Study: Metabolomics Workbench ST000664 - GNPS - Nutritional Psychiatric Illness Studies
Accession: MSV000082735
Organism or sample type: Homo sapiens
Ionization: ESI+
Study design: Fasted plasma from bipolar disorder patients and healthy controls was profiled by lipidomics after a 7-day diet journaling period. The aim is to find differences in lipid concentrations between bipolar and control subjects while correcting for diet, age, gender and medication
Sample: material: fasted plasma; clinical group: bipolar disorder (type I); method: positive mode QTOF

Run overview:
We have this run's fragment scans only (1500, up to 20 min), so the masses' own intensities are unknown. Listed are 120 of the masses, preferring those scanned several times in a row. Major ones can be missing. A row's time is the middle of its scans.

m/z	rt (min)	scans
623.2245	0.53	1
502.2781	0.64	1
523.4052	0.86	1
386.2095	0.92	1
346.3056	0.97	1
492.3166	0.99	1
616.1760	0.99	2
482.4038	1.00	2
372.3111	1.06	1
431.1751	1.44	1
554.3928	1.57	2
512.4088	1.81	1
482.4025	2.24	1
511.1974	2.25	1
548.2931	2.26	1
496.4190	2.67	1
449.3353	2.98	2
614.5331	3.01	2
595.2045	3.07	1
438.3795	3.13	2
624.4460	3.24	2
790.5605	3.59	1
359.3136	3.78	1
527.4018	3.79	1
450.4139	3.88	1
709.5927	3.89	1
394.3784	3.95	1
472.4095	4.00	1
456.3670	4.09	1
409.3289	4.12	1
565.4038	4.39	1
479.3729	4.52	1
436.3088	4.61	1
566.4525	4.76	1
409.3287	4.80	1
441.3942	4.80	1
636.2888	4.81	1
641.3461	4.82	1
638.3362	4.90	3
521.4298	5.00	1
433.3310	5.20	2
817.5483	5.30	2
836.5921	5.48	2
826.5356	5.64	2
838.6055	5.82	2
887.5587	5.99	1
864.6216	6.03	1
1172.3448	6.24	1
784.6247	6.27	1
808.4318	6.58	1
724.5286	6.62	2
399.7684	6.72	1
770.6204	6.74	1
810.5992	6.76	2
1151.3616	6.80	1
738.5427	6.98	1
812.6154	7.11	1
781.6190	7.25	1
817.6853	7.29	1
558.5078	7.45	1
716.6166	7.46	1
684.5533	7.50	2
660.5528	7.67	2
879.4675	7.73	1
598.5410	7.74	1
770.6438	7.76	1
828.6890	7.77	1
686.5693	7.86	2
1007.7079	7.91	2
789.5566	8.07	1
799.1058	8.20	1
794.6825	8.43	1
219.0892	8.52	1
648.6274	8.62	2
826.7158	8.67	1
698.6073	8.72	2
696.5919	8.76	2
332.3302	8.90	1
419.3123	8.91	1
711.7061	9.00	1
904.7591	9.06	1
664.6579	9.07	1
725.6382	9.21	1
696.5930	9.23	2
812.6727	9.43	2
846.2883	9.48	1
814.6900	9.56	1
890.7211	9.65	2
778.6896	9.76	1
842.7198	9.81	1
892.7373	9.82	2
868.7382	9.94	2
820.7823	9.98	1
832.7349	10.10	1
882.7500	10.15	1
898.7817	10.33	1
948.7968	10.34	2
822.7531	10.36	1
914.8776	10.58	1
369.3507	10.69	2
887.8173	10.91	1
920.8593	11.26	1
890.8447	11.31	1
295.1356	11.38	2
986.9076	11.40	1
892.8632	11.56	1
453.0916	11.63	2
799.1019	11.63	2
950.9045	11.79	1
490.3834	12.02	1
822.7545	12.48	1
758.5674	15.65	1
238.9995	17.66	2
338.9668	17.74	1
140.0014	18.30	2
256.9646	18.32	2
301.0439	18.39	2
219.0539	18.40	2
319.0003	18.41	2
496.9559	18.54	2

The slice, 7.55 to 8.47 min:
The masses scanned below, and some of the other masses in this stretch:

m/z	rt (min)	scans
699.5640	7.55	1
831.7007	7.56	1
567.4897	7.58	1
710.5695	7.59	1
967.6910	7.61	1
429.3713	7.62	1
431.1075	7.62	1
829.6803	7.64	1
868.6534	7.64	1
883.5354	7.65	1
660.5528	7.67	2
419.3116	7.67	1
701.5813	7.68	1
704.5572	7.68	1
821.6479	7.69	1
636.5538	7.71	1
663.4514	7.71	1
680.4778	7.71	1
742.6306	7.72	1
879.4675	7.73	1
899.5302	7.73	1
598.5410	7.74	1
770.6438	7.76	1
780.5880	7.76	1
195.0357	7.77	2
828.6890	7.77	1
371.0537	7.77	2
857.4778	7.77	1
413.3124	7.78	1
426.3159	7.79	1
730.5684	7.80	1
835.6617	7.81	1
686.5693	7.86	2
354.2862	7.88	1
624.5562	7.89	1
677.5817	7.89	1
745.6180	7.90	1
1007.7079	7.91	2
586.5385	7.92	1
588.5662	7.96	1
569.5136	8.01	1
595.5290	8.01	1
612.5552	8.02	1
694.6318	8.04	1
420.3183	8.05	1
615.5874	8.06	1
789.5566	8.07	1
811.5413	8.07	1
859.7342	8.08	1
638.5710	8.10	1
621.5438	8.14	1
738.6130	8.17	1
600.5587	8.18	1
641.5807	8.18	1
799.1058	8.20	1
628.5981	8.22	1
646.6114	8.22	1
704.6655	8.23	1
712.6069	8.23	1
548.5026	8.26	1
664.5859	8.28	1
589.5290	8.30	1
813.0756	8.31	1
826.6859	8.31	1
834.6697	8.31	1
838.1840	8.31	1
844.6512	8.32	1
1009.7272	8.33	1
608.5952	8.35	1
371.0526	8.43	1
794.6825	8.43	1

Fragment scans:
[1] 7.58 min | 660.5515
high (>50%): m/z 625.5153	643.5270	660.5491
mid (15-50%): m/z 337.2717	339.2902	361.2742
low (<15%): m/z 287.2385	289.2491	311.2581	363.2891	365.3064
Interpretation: [M+NH4]+ of DG 38:5, C41H70O5 (rule-based lipid annotation).
Assigned peaks: 643.5270 C41H71O5+ loss of NH3 | 365.3064 C23H41O3+ | 363.2891 C23H39O3+ | 361.2742 C23H37O3+ | 339.2902 C21H39O3+ | 311.2581 C19H35O3+ | 287.2385 C20H31O+

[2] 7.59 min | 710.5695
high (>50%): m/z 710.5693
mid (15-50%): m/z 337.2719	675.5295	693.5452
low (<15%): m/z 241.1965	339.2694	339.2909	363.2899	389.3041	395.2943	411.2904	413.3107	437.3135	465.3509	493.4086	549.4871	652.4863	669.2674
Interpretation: The ion is C45H76NO5+.

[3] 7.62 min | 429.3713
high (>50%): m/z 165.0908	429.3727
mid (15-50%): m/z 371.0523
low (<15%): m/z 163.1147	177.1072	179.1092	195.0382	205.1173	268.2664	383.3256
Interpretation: Formula candidates: C29H49O2+, score 0.42.

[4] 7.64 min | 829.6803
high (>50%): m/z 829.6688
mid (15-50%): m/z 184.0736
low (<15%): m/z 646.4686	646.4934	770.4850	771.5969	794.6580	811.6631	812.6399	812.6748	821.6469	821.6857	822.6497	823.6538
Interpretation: Tentative composition C47H94N2O7P+. This scan alone may not settle the call. Estimated probability 0.58.
Assigned peaks: 184.0736 C5H15NO4P+

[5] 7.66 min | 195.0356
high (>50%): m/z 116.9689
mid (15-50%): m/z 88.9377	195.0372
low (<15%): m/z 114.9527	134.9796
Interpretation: Likely inorganic or metal-containing ion. Estimated probability 0.80.

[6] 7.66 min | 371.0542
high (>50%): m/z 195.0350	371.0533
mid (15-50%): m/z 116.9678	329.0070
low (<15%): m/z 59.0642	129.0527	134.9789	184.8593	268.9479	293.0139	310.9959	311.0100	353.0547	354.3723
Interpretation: Likely metal adduct ion. Estimated probability 0.78.

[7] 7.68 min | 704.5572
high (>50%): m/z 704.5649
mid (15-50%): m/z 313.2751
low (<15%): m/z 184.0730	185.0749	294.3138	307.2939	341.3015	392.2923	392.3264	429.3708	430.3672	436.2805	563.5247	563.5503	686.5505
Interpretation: Probably PE O-34:1, C39H78NO7P, as [M+H]+. This scan alone may not settle the call. Estimated probability 0.75.
Assigned peaks: 704.5649 precursor | 686.5505 C39H77NO6P+ loss of H2O | 436.2805 C21H43NO6P+ | 392.2923 C20H43NO4P+ | 313.2751 C19H37O3+ | 184.0730 C5H15NO4P+

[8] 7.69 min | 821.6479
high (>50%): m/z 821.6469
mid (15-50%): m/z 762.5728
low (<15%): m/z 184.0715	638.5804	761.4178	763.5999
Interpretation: Tentative composition C46H91N2NaO6P+. This scan alone may not settle the call.

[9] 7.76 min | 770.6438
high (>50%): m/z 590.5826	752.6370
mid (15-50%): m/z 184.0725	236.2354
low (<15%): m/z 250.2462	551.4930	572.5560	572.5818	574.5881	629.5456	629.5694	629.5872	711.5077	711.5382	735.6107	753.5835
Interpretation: Precursor loses H2O to 752.6370, C6H12O6 to 590.5826.

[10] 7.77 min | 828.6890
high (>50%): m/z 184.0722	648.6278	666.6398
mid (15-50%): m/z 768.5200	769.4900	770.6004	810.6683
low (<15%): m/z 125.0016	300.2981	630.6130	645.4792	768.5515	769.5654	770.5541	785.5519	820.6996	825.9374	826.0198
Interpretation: Precursor loses C6H10O5 to 666.6398, C6H12O6 to 648.6278.

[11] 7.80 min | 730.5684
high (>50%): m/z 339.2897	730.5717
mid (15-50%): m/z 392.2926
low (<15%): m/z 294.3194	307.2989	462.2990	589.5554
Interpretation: A weak lead: PE O-36:2, C41H80NO7P, [M+H]+. Estimated probability 0.55.
Assigned peaks: 730.5717 precursor | 589.5554 C39H73O3+ | 462.2990 C23H45NO6P+ | 392.2926 C20H43NO4P+ | 339.2897 C21H39O3+ | 307.2989 C21H39O+

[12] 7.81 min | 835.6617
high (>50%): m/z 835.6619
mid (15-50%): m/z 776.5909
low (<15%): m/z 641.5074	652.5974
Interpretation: Probably SM 42:2;O2, C47H93N2O6P, as [M+Na]+. Estimated probability 0.82.
Assigned peaks: 835.6619 precursor | 776.5909 C44H84NNaO6P+ loss of C3H9N

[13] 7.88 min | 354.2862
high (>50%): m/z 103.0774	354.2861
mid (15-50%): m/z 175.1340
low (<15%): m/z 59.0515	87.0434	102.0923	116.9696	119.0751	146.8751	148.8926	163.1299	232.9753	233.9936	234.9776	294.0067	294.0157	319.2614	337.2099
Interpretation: By mass alone: 102.0923 C5H12NO+, 87.0434 C4H7O2+.

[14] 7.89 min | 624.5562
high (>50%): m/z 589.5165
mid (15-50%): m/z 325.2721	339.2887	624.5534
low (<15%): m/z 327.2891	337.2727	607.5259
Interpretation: Level 3: DG 17:1_18:1 | C38H70O5 | [M+NH4]+.
Assigned peaks: 624.5534 precursor | 589.5165 C38H69O4+ loss of H2O + NH3 | 339.2887 C21H39O3+ | 337.2727 C21H37O3+ | 327.2891 C20H39O3+ | 325.2721 C20H37O3+

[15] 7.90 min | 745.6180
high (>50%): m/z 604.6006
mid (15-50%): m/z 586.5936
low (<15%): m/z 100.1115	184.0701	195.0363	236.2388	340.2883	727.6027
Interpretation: The ion is C42H86N2O6P+. Estimated probability 1.00. Likely class: Organic phosphoric acids and derivatives.
Assigned peaks: 604.6006 C40H78NO2+ | 586.5936 C40H76NO+ | 236.2388 C16H30N+ | 100.1115 C6H14N+

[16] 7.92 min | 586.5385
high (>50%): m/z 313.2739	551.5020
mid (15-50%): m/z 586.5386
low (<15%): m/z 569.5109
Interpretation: The fragments point to diacylglycerol: DG 16:0_16:0, C35H68O5, [M+NH4]+.
Assigned peaks: 586.5386 precursor | 551.5020 C35H67O4+ loss of H2O + NH3 | 313.2739 C19H37O3+

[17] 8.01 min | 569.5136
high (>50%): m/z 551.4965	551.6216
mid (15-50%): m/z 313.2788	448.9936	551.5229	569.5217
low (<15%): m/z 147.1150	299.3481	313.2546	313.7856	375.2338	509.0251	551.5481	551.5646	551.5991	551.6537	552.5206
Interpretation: Appears at about the same time as scan 16, and together they fit one molecule, C35H68O5, as [M+NH4]+ there and [M+H]+ here. That would make the ion C35H69O5+.

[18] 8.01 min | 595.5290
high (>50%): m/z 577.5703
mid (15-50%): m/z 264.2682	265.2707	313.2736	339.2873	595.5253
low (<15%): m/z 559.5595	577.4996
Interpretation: Tentative composition C37H71O5+. Much of the strong signal is not assigned to this ion.

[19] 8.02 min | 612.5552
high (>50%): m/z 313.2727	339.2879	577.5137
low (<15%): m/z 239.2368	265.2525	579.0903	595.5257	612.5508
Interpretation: The ion is C37H74NO5+. Estimated probability 1.00. Likely class: Glycerolipids.
Assigned peaks: 612.5508 precursor | 339.2879 C21H39O3+ | 313.2727 C19H37O3+ | 265.2525 C18H33O+ | 239.2368 C16H31O+

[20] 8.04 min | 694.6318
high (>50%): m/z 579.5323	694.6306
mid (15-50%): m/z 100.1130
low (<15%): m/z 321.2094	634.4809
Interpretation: Tentative composition C43H84NO5+. Estimated probability 0.70.
Assigned peaks: 694.6306 precursor | 579.5323 C37H71O4+ | 100.1130 C6H14N+

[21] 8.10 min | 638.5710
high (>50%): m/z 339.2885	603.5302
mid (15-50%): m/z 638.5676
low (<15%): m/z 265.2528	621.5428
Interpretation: [M+NH4]+ of DG 18:1_18:1, C39H72O5 (rule-based lipid annotation).
Assigned peaks: 638.5676 precursor | 621.5428 C39H73O5+ loss of NH3 | 339.2885 C21H39O3+ | 265.2528 C18H33O+

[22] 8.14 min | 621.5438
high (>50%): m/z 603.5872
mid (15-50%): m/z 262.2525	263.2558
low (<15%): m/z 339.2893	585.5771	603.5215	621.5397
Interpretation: Appears at about the same time as scan 21, and together they fit one molecule, C39H72O5, as [M+NH4]+ there and [M+H]+ here. The ion is then C39H73O5+.

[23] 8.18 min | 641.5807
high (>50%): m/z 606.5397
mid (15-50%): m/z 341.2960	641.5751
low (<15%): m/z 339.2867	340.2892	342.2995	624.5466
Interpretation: Tentative composition C38H77N2O5+. This ion alone may not settle the call.

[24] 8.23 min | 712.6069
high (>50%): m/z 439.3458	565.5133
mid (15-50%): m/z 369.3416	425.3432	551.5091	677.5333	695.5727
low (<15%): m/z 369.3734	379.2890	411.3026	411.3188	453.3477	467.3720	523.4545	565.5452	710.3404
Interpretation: Tentative composition C42H82NO7+. This scan alone may not settle the call.

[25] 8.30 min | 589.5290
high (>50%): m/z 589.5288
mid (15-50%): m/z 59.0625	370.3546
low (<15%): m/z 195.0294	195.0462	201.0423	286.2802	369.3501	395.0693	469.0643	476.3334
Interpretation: The ion is C37H69N2O3+. This ion alone may not settle the call.

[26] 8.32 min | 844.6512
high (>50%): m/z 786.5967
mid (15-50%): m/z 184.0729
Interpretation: Tentative composition C49H92NNaO6P+. This ion alone may not settle the call.

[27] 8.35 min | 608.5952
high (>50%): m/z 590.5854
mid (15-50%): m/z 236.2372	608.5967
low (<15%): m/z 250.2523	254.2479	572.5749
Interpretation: A weak lead: Cer 39:1;O2, C39H77NO3, [M+H]+. Estimated probability 0.62.
Assigned peaks: 608.5967 precursor | 590.5854 C39H76NO2+ loss of H2O | 572.5749 C39H74NO+ loss of 2 H2O | 254.2479 C16H32NO+ | 250.2523 C17H32N+ | 236.2372 C16H30N+

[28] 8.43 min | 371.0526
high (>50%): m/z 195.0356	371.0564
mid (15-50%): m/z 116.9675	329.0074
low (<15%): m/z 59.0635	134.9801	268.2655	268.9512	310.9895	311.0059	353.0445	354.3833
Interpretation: Likely metal adduct ion. Estimated probability 0.78.

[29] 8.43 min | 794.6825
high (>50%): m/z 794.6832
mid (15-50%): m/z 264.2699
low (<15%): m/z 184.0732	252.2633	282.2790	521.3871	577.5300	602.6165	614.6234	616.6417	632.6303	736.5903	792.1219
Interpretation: Ion C48H92NO7+, likely [M+H-H2O]+ of C48H93NO8; structure open. Estimated probability 0.97. Likely class: Sphingolipids.
Assigned peaks: 794.6832 precursor | 632.6303 C46H80+• | 616.6417 C42H82NO+ | 614.6234 C42H80NO+ | 282.2790 C18H36NO+ | 264.2699 C18H34N+

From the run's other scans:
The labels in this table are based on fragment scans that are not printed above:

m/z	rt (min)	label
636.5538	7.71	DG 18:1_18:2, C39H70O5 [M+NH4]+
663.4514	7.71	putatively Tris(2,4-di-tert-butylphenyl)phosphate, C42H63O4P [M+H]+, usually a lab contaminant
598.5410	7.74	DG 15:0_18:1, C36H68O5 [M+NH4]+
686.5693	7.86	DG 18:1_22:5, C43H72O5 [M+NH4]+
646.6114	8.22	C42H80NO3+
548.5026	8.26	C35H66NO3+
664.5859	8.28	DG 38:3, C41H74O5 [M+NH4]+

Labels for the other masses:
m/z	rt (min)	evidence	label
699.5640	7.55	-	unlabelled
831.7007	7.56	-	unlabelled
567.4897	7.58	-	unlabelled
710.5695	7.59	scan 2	probably C45H76NO5+
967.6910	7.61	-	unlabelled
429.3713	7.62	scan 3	unlabelled
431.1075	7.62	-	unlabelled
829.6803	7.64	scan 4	tentatively C47H94N2O7P+
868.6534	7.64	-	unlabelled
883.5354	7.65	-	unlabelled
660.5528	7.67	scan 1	DG 38:5, C41H70O5 [M+NH4]+
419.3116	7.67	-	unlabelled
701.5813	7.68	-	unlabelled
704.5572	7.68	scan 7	likely PE O-34:1, C39H78NO7P [M+H]+
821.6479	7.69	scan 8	tentatively C46H91N2NaO6P+
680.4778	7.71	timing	probably [M+NH4]+ of the molecule that gives 663.4514 (putatively Tris(2,4-di-tert-butylphenyl)phosphate), usually a lab contaminant
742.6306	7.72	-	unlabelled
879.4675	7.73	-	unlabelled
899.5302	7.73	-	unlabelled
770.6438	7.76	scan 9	unlabelled
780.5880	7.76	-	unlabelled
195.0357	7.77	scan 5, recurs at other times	probably an inorganic or metal-containing ion (perhaps background, or a peak's tail)
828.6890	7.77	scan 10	unlabelled
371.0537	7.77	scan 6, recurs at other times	probably a metal adduct ion (perhaps background, or a peak's tail)
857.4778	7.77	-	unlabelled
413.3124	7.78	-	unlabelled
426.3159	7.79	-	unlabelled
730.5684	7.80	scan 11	tentatively PE O-36:2, C41H80NO7P [M+H]+
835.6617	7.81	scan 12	likely SM 42:2;O2, C47H93N2O6P [M+Na]+
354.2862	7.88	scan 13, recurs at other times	unlabelled (perhaps background, or a peak's tail)
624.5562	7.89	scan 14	DG 17:1_18:1, C38H70O5 [M+NH4]+
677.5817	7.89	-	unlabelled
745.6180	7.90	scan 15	C42H86N2O6P+
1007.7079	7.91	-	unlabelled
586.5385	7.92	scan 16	DG 16:0_16:0, C35H68O5 [M+NH4]+
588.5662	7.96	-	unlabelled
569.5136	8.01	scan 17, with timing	probably [M+H]+ of the molecule that gives 586.5385 (DG 16:0_16:0)
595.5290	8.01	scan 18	tentatively C37H71O5+ (the spectrum may be mixed)
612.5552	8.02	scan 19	C37H74NO5+
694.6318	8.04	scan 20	tentatively C43H84NO5+
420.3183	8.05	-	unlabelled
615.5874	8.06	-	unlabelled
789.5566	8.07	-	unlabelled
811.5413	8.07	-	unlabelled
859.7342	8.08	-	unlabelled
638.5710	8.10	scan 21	DG 18:1_18:1, C39H72O5 [M+NH4]+
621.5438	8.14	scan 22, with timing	probably [M+H]+ of the molecule that gives 638.5710 (DG 18:1_18:1)
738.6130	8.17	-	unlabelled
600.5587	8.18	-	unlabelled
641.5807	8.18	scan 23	tentatively C38H77N2O5+
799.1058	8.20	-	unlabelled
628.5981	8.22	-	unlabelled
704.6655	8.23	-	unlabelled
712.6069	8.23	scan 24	tentatively C42H82NO7+
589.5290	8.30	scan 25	probably C37H69N2O3+
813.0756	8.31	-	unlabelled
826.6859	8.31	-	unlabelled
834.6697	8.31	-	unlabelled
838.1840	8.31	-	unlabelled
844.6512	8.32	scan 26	tentatively C49H92NNaO6P+
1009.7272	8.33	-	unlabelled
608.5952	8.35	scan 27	tentatively Cer 39:1;O2, C39H77NO3 [M+H]+
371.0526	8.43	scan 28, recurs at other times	probably a metal adduct ion (perhaps background, or a peak's tail)
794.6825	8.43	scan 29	probably C48H93NO8 [M+H-H2O]+

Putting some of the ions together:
- At 7.71 min, 2 masses probably come from one molecule, putatively Tris(2,4-di-tert-butylphenyl)phosphate (C42H63O4P), usually a lab contaminant: 663.4514 [M+H]+ and 680.4778 [M+NH4]+.
- At 7.92 min, 2 masses probably come from one molecule, DG 16:0_16:0 (C35H68O5): 586.5385 [M+NH4]+ and 569.5136 [M+H]+.
- At 8.10 min, 2 masses probably come from one molecule, DG 18:1_18:1 (C39H72O5): 638.5710 [M+NH4]+ and 621.5438 [M+H]+.